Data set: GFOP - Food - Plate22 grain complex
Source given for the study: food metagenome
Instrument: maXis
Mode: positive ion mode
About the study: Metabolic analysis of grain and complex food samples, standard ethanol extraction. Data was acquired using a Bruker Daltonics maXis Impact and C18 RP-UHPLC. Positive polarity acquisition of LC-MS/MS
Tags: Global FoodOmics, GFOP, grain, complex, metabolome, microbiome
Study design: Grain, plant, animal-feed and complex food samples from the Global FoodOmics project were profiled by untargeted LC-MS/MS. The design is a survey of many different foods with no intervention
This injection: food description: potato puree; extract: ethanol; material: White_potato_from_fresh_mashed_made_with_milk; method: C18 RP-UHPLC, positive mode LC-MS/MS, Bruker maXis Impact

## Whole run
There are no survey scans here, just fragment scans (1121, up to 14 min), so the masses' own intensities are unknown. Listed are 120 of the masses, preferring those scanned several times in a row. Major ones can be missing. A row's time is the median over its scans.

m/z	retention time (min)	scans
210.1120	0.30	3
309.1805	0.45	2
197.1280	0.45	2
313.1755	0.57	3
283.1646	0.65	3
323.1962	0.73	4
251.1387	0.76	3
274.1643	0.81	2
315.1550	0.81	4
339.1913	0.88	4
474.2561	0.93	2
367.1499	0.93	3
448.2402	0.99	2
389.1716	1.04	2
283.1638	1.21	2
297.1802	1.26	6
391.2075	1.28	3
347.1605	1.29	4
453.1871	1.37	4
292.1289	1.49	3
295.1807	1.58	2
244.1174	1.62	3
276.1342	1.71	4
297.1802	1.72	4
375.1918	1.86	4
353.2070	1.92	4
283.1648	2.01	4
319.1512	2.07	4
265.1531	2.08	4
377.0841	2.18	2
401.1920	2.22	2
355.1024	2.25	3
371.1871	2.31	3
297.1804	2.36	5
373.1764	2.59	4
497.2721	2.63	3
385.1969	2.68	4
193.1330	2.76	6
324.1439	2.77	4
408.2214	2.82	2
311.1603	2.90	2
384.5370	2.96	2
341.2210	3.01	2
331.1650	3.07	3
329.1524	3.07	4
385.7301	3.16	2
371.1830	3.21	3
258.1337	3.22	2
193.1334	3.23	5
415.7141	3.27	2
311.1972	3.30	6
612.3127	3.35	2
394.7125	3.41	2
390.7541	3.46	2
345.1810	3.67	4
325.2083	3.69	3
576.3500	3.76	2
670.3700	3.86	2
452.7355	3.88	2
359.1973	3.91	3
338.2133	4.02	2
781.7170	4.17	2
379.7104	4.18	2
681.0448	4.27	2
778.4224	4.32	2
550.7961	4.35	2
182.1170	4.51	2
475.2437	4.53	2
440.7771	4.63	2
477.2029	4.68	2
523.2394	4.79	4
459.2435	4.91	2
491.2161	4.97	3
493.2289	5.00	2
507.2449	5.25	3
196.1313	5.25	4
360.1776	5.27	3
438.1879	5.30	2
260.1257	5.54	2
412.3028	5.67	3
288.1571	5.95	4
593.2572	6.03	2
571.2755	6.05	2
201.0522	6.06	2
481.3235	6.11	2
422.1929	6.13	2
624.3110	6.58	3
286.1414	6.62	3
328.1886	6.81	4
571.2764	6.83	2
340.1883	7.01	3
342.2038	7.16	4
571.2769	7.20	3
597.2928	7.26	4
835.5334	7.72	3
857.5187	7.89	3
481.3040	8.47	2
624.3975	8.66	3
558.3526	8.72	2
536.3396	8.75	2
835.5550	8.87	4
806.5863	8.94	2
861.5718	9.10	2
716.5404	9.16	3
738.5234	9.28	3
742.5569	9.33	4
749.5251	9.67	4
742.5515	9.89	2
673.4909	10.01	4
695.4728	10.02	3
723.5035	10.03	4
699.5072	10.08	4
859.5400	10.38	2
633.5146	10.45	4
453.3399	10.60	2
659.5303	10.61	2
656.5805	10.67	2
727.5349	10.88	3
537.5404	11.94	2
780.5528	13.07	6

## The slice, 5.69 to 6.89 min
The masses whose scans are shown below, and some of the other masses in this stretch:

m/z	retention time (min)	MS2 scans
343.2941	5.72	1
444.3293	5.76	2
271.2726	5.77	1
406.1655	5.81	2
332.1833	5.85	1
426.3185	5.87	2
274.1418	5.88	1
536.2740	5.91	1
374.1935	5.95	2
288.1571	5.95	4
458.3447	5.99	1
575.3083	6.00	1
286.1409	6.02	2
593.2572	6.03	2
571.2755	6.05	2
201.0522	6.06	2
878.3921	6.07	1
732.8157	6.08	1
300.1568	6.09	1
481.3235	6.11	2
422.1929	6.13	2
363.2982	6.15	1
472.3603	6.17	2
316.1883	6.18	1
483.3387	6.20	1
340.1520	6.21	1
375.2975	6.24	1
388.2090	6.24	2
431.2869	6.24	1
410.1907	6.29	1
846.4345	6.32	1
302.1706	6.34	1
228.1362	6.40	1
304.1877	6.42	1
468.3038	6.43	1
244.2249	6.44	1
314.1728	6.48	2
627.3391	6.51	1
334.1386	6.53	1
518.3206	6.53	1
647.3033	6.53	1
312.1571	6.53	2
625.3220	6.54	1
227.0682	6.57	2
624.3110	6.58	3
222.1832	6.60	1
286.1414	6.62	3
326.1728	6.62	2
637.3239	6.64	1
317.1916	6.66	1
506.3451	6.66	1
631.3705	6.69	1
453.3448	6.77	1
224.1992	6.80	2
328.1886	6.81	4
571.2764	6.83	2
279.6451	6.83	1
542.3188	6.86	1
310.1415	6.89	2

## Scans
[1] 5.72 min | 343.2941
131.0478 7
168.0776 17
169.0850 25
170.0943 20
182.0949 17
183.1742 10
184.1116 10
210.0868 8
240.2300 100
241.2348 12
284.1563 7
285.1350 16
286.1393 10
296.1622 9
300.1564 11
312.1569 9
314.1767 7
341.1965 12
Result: Best ion formula, uncertain: C19H39N2O3+. Estimated probability 0.88.
Peaks:
m/z 131.0478 C9H7O+
m/z 169.0850 C9H13O3+
m/z 183.1742 C12H23O+ loss of C7H16N2O2
m/z 240.2300 C15H30NO+ loss of C4H9NO2

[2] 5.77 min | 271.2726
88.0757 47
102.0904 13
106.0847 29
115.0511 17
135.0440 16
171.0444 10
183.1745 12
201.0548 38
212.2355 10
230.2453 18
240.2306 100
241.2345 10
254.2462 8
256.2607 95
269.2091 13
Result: The ion is C16H35N2O+. This scan alone may not settle the call. Some main peaks are unassigned, so the spectrum may be mixed.

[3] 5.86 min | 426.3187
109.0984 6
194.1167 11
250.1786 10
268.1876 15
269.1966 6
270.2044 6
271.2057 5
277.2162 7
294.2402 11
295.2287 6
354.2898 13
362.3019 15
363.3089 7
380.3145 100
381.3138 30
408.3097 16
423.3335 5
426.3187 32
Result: C24H44NO5+; most likely C24H43NO5 as [M+H]+. No structure assigned. Estimated probability 0.88.
Peaks:
m/z 194.1167 C11H16NO2+
m/z 250.1786 C15H24NO2+ loss of C9H20O3
m/z 268.1876 C15H26NO3+ loss of C9H18O2
m/z 270.2044 C15H28NO3+ loss of C9H16O2
m/z 277.2162 C18H29O2+ loss of C6H15NO3
m/z 294.2402 C18H32NO2+ loss of C6H12O3
m/z 362.3019 C23H40NO2+ loss of CH2O2 + H2O
m/z 380.3145 C23H42NO3+ loss of CH2O2
m/z 408.3097 C24H42NO4+ loss of H2O

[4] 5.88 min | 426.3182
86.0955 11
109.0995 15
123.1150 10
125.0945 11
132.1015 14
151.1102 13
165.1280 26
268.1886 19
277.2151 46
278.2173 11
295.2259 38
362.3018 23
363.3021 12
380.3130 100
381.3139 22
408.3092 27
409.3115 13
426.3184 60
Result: C24H44NO5+; most likely C24H43NO5 as [M+H]+. No structure assigned. This scan alone may not settle the call. Estimated probability 0.85.
Peaks:
m/z 86.0955 C5H12N+
m/z 109.0995 C8H13+
m/z 123.1150 C9H15+
m/z 125.0945 C8H13O+
m/z 132.1015 C6H14NO2+
m/z 151.1102 C10H15O+
m/z 165.1280 C11H17O+
m/z 268.1886 C15H26NO3+ loss of C9H18O2
m/z 277.2151 C18H29O2+ loss of C6H15NO3
m/z 295.2259 C18H31O3+ loss of C6H13NO2
m/z 362.3018 C23H40NO2+ loss of CH2O2 + H2O
m/z 380.3130 C23H42NO3+ loss of CH2O2
m/z 408.3092 C24H42NO4+ loss of H2O
m/z 426.3184 C24H44NO5+ (precursor)

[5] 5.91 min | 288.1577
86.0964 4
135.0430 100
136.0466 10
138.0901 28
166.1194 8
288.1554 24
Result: Likely Piperanine, O=C(C=CCCc1ccc2c(c1)OCO2)N1CCCCC1 (C17H21NO3, [M+H]+). This scan alone may not settle the call. Estimated probability 0.75.
Peaks:
m/z 86.0964 C5H12N+ from *N1CCCCC1
m/z 135.0430 C8H7O2+ methylenedioxybenzyl or methoxybenzoyl
m/z 138.0901 C8H12NO+ from *C=CC(=O)N1CCCCC1
m/z 288.1554 C17H22NO3+ (precursor)
Candidates for C17H21NO3 [M+H]+, with the chance of each:
Piperanine, O=C(C=CCCc1ccc2c(c1)OCO2)N1CCCCC1 75%
none of these 25%

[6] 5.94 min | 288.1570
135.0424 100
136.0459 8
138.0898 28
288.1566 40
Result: Likely Piperanine, O=C(C=CCCc1ccc2c(c1)OCO2)N1CCCCC1 (C17H21NO3, [M+H]+). Estimated probability 0.74. Likely class: Benzodioxoles. This scan alone may not settle the call.
Peaks:
m/z 135.0424 C8H7O2+ methylenedioxybenzyl or methoxybenzoyl
m/z 138.0898 C8H12NO+ from *C=CC(=O)N1CCCCC1
m/z 288.1566 C17H22NO3+ (precursor)
Candidates for C17H21NO3 [M+H]+, with the chance of each:
Piperanine, O=C(C=CCCc1ccc2c(c1)OCO2)N1CCCCC1 74%
none of these 26%

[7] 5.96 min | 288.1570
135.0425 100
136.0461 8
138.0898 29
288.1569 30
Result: Likely Piperanine, O=C(C=CCCc1ccc2c(c1)OCO2)N1CCCCC1 (C17H21NO3, [M+H]+). Estimated probability 0.73. Likely class: Benzodioxoles. This scan alone may not settle the call.
Peaks:
m/z 135.0425 C8H7O2+ methylenedioxybenzyl or methoxybenzoyl
m/z 138.0898 C8H12NO+ from *C=CC(=O)N1CCCCC1
m/z 288.1569 C17H22NO3+ (precursor)
Candidates for C17H21NO3 [M+H]+, with the chance of each:
Piperanine, O=C(C=CCCc1ccc2c(c1)OCO2)N1CCCCC1 73%
none of these 27%

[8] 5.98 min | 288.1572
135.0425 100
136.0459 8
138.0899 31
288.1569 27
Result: [M+H]+ of C17H21NO3; best candidate, uncertain: Piperanine, O=C(C=CCCc1ccc2c(c1)OCO2)N1CCCCC1. This scan alone may not settle the call. Estimated probability 0.68.
Peaks:
m/z 135.0425 C8H7O2+ loss of C9H15NO
m/z 138.0899 C8H12NO+ loss of C9H10O2
m/z 288.1569 C17H22NO3+ (precursor)
Candidates for C17H21NO3 [M+H]+, with the chance of each:
Piperanine, O=C(C=CCCc1ccc2c(c1)OCO2)N1CCCCC1 68%
none of these 32%

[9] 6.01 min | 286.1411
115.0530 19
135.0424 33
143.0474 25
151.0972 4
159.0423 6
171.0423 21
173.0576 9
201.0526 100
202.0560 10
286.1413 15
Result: The ion is C17H20NO3+. This scan alone may not settle the call. Estimated probability 0.94.
Peaks:
m/z 115.0530 C9H7+ loss of C8H13NO3
m/z 135.0424 C8H7O2+ loss of C9H13NO
m/z 143.0474 C10H7O+ loss of C7H13NO2
m/z 159.0423 C10H7O2+ loss of C7H13NO
m/z 171.0423 C11H7O2+ loss of C6H13NO
m/z 173.0576 C11H9O2+ loss of C6H11NO
m/z 201.0526 C12H9O3+ loss of C5H11N
m/z 286.1413 C17H20NO3+ (precursor)

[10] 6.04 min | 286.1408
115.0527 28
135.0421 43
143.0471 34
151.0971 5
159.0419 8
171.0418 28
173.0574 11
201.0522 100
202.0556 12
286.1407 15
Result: The ion is C17H20NO3+. Estimated probability 0.91. Likely class: Benzodioxoles. This scan alone may not settle the call.
Peaks:
m/z 115.0527 C9H7+ loss of C8H13NO3
m/z 135.0421 C8H7O2+ loss of C9H13NO
m/z 143.0471 C10H7O+ loss of C7H13NO2
m/z 159.0419 C10H7O2+ loss of C7H13NO
m/z 171.0418 C11H7O2+ loss of C6H13NO
m/z 173.0574 C11H9O2+ loss of C6H11NO
m/z 201.0522 C12H9O3+ loss of C5H11N
m/z 286.1407 C17H20NO3+ (precursor)

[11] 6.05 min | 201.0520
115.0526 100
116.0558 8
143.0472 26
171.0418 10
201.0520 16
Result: Best ion formula, uncertain: C10H10NaO3+. Estimated probability 0.68.
Peaks:
m/z 171.0418 C9H8NaO2+ loss of CH2O
m/z 201.0520 C10H10NaO3+ (precursor)

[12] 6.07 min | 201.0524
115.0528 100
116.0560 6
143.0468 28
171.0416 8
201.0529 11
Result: Best ion formula, uncertain: C10H10NaO3+. Estimated probability 0.68.
Peaks:
m/z 171.0416 C9H8NaO2+ loss of CH2O
m/z 201.0529 C10H10NaO3+ (precursor)

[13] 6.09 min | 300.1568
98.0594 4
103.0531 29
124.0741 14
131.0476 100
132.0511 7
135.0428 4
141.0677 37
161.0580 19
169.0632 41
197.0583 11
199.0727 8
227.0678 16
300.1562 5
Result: C18H22NO3+; most likely C18H21NO3 as [M+H]+. No structure assigned. Estimated probability 0.85. Likely class: Benzodioxoles. This scan alone may not settle the call.
Peaks:
m/z 98.0594 C5H8NO+
m/z 103.0531 C8H7+ loss of C10H15NO3
m/z 124.0741 C7H10NO+ loss of C11H12O2
m/z 131.0476 C9H7O+ loss of C9H15NO2
m/z 135.0428 C8H7O2+ loss of C10H15NO
m/z 141.0677 C11H9+ loss of C7H13NO3
m/z 161.0580 C10H9O2+ loss of C8H13NO
m/z 169.0632 C12H9O+ loss of C6H13NO2
m/z 197.0583 C13H9O2+ loss of C5H13NO
m/z 199.0727 C13H11O2+ loss of C5H11NO
m/z 227.0678 C14H11O3+ loss of C4H11N
m/z 300.1562 C18H22NO3+ (precursor)

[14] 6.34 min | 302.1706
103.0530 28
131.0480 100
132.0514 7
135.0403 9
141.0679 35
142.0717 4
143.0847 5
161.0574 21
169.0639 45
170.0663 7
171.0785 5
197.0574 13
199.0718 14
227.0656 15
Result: Best ion formula, uncertain: C18H24NO3+. Estimated probability 0.57.
Peaks:
m/z 103.0530 C8H7+ loss of C10H17NO3
m/z 131.0480 C9H7O+ loss of C9H17NO2
m/z 141.0679 C11H9+ loss of C7H15NO3
m/z 143.0847 C11H11+ loss of C7H13NO3
m/z 161.0574 C10H9O2+ loss of C8H15NO
m/z 169.0639 C12H9O+ loss of C6H15NO2
m/z 171.0785 C12H11O+ loss of C6H13NO2

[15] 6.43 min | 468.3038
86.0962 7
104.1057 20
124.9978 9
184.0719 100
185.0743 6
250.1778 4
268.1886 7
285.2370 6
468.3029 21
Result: Best ion formula, uncertain: C22H47NO7P+. This scan alone may not settle the call. Estimated probability 0.80.
Peaks:
m/z 86.0962 C5H12N+
m/z 104.1057 C5H14NO+
m/z 124.9978 C2H6O4P+
m/z 184.0719 C5H15NO4P+
m/z 250.1778 C15H24NO2+
m/z 468.3029 C22H47NO7P+ (precursor)

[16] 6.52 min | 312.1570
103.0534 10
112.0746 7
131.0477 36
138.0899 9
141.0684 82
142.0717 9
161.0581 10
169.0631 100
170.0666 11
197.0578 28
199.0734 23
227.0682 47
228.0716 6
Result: Best ion formula, uncertain: C19H22NO3+. This scan alone may not settle the call. Estimated probability 0.83.
Peaks:
m/z 103.0534 C8H7+
m/z 112.0746 C6H10NO+
m/z 131.0477 C9H7O+ loss of C10H15NO2
m/z 138.0899 C8H12NO+ loss of C11H10O2
m/z 141.0684 C11H9+ loss of C8H13NO3
m/z 161.0581 C10H9O2+ loss of C9H13NO
m/z 169.0631 C12H9O+ loss of C7H13NO2
m/z 197.0578 C13H9O2+ loss of C6H13NO
m/z 199.0734 C13H11O2+ loss of C6H11NO
m/z 227.0682 C14H11O3+ loss of C5H11N

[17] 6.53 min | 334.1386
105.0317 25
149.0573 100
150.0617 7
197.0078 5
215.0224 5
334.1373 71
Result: [M+Na]+ of C19H21NO3; best candidate, uncertain: Piperettine, O=C(C=CC=CC=Cc1ccc2c(c1)OCO2)N1CCCCC1. Estimated probability 0.58. Likely class: Benzodioxoles. Another ion of the same compound would help confirm this.

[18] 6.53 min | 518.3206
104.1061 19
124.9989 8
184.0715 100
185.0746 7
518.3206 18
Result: C26H49NO7P+; most likely C26H48NO7P as [M+H]+. No structure assigned. Estimated probability 0.89.
Peaks:
m/z 104.1061 C5H14NO+
m/z 124.9989 C2H6O4P+
m/z 184.0715 C5H15NO4P+
m/z 518.3206 C26H49NO7P+ (precursor)

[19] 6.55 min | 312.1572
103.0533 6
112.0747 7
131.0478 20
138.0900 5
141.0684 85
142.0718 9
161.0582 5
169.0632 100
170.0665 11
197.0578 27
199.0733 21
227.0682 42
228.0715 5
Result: Elutes with scan 17, and together they fit one molecule, C19H21NO3, as [M+Na]+ there and [M+H]+ here. That would make the ion C19H22NO3+.
Peaks:
m/z 103.0533 C8H7+
m/z 112.0747 C6H10NO+
m/z 131.0478 C9H7O+ loss of C10H15NO2
m/z 138.0900 C8H12NO+ loss of C11H10O2
m/z 141.0684 C11H9+ loss of C8H13NO3
m/z 161.0582 C10H9O2+ loss of C9H13NO
m/z 169.0632 C12H9O+ loss of C7H13NO2
m/z 197.0578 C13H9O2+ loss of C6H13NO
m/z 199.0733 C13H11O2+ loss of C6H11NO
m/z 227.0682 C14H11O3+ loss of C5H11N

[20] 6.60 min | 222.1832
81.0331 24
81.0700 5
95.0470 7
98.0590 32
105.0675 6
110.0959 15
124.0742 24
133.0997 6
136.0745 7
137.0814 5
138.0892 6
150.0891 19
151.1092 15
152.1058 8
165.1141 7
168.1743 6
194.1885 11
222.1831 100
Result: Probably FA 10:2 amide of pyrrolidine, C14H23NO, as [M+H]+. Estimated probability 0.81.
Peaks:
m/z 81.0331 C5H5O+ loss of C9H19N
m/z 81.0700 C6H9+ loss of C8H15NO
m/z 95.0470 C6H7O+ loss of C8H17N
m/z 98.0590 C5H8NO+ loss of C9H16
m/z 110.0959 C7H12N+ loss of C7H12O
m/z 124.0742 C7H10NO+ loss of C7H14
m/z 133.0997 C10H13+ loss of C4H11NO
m/z 136.0745 C8H10NO+ loss of C6H14
m/z 138.0892 C8H12NO+ loss of C6H12
m/z 150.0891 C9H12NO+ loss of C5H12
m/z 151.1092 C10H15O+ loss of C4H9N
m/z 152.1058 C9H14NO+ loss of C5H10
m/z 168.1743 C11H22N+ loss of C3H2O
m/z 194.1885 C13H24N+ loss of CO
m/z 222.1831 C14H24NO+ (precursor)

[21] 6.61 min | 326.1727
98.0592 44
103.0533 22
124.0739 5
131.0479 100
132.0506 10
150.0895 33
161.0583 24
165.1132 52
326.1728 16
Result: Likely O=C(C=CC=CCCC=Cc1ccc2c(c1)OCO2)N1CCCC1 (C20H23NO3, [M+H]+). Estimated probability 0.70. Likely class: Benzodioxoles.
Peaks:
m/z 98.0592 C5H8NO+ from *C(=O)N1CCCC1
m/z 103.0533 C8H7+
m/z 124.0739 C7H10NO+ from *C=CC(=O)N1CCCC1
m/z 131.0479 C9H7O+ loss of C11H17NO2
m/z 150.0895 C9H12NO+ from *C=CC=CC(=O)N1CCCC1
m/z 161.0583 C10H9O2+ from *CC=Cc1ccc2c(c1)OCO2
m/z 326.1728 C20H24NO3+ (precursor)
Candidates for C20H23NO3 [M+H]+, with the chance of each:
O=C(C=CC=CCCC=Cc1ccc2c(c1)OCO2)N1CCCC1 70%
none of these 30%

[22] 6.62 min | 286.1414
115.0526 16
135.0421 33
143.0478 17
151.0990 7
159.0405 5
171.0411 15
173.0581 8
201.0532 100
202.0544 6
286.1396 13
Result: Best ion formula, uncertain: C17H20NO3+. This scan alone may not settle the call. Estimated probability 0.72.
Peaks:
m/z 115.0526 C9H7+ loss of C8H13NO3
m/z 135.0421 C8H7O2+ loss of C9H13NO
m/z 143.0478 C10H7O+ loss of C7H13NO2
m/z 173.0581 C11H9O2+ loss of C6H11NO
m/z 201.0532 C12H9O3+ loss of C5H11N
m/z 286.1396 C17H20NO3+ (precursor)

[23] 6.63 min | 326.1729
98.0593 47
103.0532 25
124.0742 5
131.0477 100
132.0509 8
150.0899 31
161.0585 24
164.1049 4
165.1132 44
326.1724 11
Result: Likely O=C(C=CC=CCCC=Cc1ccc2c(c1)OCO2)N1CCCC1 (C20H23NO3, [M+H]+). Estimated probability 0.70. Likely class: Benzodioxoles.
Peaks:
m/z 98.0593 C5H8NO+ from *C(=O)N1CCCC1
m/z 103.0532 C8H7+
m/z 124.0742 C7H10NO+ from *C=CC(=O)N1CCCC1
m/z 131.0477 C9H7O+ loss of C11H17NO2
m/z 150.0899 C9H12NO+ from *C=CC=CC(=O)N1CCCC1
m/z 161.0585 C10H9O2+ from *CC=Cc1ccc2c(c1)OCO2
m/z 164.1049 C10H14NO+ from *CC=CC=CC(=O)N1CCCC1
m/z 326.1724 C20H24NO3+ (precursor)
Candidates for C20H23NO3 [M+H]+, with the chance of each:
O=C(C=CC=CCCC=Cc1ccc2c(c1)OCO2)N1CCCC1 70%
none of these 30%

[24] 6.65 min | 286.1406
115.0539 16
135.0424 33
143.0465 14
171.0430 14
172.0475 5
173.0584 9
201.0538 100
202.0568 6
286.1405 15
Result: Best ion formula, uncertain: C17H20NO3+. This scan alone may not settle the call. Estimated probability 0.58.
Peaks:
m/z 115.0539 C9H7+ loss of C8H13NO3
m/z 135.0424 C8H7O2+ loss of C9H13NO
m/z 171.0430 C11H7O2+ loss of C6H13NO
m/z 173.0584 C11H9O2+ loss of C6H11NO
m/z 201.0538 C12H9O3+ loss of C5H11N
m/z 286.1405 C17H20NO3+ (precursor)

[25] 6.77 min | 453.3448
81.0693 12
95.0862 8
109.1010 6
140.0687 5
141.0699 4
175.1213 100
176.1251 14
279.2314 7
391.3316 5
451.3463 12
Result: Best ion formula, uncertain: C29H45N2O2+. Estimated probability 0.82.
Peaks:
m/z 81.0693 C6H9+
m/z 95.0862 C7H11+
m/z 109.1010 C8H13+
m/z 140.0687 C7H10NO2+
m/z 141.0699 C11H9+
m/z 175.1213 C11H15N2+
m/z 279.2314 C18H31O2+ loss of C11H14N2

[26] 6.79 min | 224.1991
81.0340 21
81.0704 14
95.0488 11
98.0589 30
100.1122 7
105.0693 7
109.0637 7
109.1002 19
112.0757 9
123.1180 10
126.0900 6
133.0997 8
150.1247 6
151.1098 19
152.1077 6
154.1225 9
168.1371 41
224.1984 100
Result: Probably FA 10:2 amide of isobutylamine, C14H25NO, as [M+H]+. Estimated probability 0.77.
Peaks:
m/z 81.0340 C5H5O+ loss of C9H21N
m/z 81.0704 C6H9+ loss of C8H17NO
m/z 95.0488 C6H7O+ loss of C8H19N
m/z 98.0589 C5H8NO+ loss of C9H18
m/z 100.1122 C6H14N+ loss of C8H12O
m/z 105.0693 C8H9+
m/z 109.0637 C7H9O+ loss of C7H17N
m/z 109.1002 C8H13+ loss of C6H13NO
m/z 112.0757 C6H10NO+ loss of C8H16
m/z 123.1180 C9H15+ loss of C5H11NO
m/z 126.0900 C7H12NO+ loss of C7H14
m/z 151.1098 C10H15O+ loss of C4H11N
m/z 152.1077 C9H14NO+ loss of C5H12
m/z 154.1225 C9H16NO+ loss of C5H10
m/z 168.1371 C10H18NO+ loss of C4H8
m/z 224.1984 C14H26NO+ (precursor)

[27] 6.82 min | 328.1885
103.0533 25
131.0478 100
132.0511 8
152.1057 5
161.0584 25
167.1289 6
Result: Best ion formula, uncertain: C20H26NO3+. Estimated probability 0.89. Likely class: Benzodioxoles. This scan alone may not settle the call.
Peaks:
m/z 103.0533 C8H7+
m/z 131.0478 C9H7O+ loss of C11H19NO2
m/z 152.1057 C9H14NO+ loss of C11H12O2
m/z 161.0584 C10H9O2+ loss of C10H17NO

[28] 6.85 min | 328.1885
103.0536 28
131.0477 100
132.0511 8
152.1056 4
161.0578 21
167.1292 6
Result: The ion is C20H26NO3+. This scan alone may not settle the call. Estimated probability 0.90.
Peaks:
m/z 103.0536 C8H7+
m/z 131.0477 C9H7O+ loss of C11H19NO2
m/z 152.1056 C9H14NO+ loss of C11H12O2
m/z 161.0578 C10H9O2+ loss of C10H17NO

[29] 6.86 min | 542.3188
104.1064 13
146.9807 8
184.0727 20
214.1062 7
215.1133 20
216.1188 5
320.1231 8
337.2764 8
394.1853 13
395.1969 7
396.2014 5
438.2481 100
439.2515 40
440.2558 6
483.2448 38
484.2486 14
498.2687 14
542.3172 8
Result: Tentatively the lipid LPC 18:2 (C26H50NO7P, [M+Na]+). This scan alone may not settle the call. Estimated probability 0.69.
Peaks:
m/z 104.1064 C5H14NO+
m/z 146.9807 C2H5NaO4P+
m/z 395.1969 C19H33NaO5P+ loss of C7H17NO2
m/z 483.2448 C23H41NaO7P+ loss of C3H9N
m/z 542.3172 C26H50NNaO7P+ (precursor)

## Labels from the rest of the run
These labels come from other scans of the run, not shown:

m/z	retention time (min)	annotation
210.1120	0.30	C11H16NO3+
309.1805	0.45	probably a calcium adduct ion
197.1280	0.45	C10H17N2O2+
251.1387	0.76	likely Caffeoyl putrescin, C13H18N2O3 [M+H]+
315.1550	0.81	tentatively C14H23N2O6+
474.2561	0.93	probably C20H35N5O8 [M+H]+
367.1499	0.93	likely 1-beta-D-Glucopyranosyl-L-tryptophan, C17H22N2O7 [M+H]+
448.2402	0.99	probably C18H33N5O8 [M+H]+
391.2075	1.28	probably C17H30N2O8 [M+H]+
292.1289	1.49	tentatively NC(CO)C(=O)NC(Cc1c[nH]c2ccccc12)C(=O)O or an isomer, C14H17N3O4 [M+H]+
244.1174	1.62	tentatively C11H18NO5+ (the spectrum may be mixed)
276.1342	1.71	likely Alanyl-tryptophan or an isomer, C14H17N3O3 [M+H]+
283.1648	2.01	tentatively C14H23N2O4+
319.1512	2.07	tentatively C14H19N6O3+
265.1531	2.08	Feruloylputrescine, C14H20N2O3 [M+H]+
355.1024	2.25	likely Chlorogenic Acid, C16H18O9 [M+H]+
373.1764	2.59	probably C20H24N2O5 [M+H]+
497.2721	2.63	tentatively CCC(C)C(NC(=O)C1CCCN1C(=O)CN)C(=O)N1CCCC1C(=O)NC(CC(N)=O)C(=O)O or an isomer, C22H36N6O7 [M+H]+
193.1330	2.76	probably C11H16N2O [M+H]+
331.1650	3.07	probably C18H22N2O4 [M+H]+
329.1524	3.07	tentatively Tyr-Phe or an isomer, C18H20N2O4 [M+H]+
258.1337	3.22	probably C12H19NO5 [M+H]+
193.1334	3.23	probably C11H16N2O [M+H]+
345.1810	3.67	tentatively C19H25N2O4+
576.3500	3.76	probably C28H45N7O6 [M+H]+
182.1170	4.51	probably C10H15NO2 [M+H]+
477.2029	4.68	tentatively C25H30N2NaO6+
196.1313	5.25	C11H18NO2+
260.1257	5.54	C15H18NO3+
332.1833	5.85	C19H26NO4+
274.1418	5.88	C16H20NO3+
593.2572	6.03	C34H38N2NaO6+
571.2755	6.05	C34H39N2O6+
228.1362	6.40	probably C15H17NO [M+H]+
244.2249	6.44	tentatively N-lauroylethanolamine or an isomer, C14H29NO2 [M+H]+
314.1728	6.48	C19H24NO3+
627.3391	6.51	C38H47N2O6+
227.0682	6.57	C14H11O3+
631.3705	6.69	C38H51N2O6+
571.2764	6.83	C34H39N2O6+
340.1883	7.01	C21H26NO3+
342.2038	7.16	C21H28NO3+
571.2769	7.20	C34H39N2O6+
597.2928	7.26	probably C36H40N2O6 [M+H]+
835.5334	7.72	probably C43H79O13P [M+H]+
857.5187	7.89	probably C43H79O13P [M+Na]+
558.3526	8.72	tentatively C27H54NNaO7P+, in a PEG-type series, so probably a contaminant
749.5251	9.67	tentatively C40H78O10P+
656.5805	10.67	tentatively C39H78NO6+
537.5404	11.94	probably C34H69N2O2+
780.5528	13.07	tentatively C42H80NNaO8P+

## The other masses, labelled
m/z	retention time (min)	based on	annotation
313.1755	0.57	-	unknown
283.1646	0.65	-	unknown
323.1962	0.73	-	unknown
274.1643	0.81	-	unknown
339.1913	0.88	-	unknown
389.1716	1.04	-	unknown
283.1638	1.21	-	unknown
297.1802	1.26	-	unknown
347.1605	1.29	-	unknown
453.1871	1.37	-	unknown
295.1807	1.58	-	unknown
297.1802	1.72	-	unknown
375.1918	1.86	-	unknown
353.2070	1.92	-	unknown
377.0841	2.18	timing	probably [M+Na]+ of the molecule that gives 355.1024 (likely Chlorogenic Acid)
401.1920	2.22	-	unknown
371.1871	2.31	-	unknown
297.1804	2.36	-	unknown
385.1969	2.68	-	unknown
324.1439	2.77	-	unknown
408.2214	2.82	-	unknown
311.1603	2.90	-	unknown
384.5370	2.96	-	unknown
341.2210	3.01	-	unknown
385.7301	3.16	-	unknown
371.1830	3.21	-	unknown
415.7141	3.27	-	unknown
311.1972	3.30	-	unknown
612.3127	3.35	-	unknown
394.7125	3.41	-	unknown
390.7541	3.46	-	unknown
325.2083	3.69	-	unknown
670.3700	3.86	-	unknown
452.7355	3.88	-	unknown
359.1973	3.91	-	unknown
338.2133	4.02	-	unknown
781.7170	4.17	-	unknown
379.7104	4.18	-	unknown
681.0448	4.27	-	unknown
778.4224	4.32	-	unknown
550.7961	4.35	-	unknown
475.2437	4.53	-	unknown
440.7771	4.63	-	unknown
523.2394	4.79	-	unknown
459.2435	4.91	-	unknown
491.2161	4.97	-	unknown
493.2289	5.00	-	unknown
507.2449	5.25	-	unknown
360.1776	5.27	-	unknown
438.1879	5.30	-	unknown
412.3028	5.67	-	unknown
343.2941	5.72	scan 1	tentatively C19H39N2O3+
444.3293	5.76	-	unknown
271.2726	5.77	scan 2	probably C16H35N2O+ (the spectrum may be mixed)
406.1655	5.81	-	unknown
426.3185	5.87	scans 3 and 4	probably C24H43NO5 [M+H]+
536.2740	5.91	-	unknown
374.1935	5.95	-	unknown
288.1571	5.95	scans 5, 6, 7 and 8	likely Piperanine, C17H21NO3 [M+H]+
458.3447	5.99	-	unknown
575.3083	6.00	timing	probably [2M+H]+ of the molecule that gives 288.1571 (likely Piperanine)
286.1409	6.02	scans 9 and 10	probably C17H20NO3+
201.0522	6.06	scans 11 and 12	tentatively C10H10NaO3+
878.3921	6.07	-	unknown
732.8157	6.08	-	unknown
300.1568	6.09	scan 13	probably C18H21NO3 [M+H]+
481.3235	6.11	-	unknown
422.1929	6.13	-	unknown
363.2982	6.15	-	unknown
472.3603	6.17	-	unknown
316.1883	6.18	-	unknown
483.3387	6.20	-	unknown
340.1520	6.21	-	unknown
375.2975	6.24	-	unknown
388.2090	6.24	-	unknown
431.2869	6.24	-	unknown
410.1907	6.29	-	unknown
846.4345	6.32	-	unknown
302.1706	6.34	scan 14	tentatively C18H24NO3+
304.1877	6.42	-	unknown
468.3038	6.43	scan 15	tentatively C22H47NO7P+
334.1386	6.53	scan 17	tentatively Piperettine, C19H21NO3 [M+Na]+
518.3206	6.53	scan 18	probably C26H48NO7P [M+H]+
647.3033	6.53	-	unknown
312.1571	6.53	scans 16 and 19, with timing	probably [M+H]+ of the molecule that gives 334.1386 (tentatively Piperettine)
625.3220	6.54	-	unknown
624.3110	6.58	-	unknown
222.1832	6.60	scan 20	likely FA 10:2 amide of pyrrolidine, C14H23NO [M+H]+
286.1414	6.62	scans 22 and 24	tentatively C17H20NO3+
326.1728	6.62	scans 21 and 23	likely O=C(C=CC=CCCC=Cc1ccc2c(c1)OCO2)N1CCCC1, C20H23NO3 [M+H]+
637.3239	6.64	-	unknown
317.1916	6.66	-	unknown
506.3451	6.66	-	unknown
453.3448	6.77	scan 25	tentatively C29H45N2O2+
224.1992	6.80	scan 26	likely FA 10:2 amide of isobutylamine, C14H25NO [M+H]+
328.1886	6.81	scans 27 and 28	tentatively C20H26NO3+
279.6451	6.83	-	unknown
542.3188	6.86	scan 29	tentatively LPC 18:2, C26H50NO7P [M+Na]+
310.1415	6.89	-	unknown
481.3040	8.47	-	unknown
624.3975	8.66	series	probably a PEG-type polymer or detergent, one of a series 44.026 Da apart in neutral mass
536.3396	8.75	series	probably a PEG-type polymer or detergent, one of a series 44.026 Da apart in neutral mass
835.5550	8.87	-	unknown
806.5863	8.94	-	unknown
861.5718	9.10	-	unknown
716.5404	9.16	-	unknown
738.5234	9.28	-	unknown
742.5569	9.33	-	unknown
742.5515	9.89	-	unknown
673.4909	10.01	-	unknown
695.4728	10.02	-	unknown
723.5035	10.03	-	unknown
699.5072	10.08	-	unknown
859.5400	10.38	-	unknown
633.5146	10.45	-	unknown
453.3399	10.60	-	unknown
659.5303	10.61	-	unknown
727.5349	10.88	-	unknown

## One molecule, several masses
- At 2.25 min, 2 masses probably come from one molecule, likely Chlorogenic Acid (C16H18O9): 355.1024 [M+H]+ and 377.0841 [M+Na]+.
- At 5.95 min, 2 masses probably come from one molecule, likely Piperanine (C17H21NO3): 288.1571 [M+H]+ and 575.3083 [2M+H]+.
- At 6.53 min, 2 masses probably come from one molecule, tentatively Piperettine (C19H21NO3): 334.1386 [M+Na]+ and 312.1571 [M+H]+.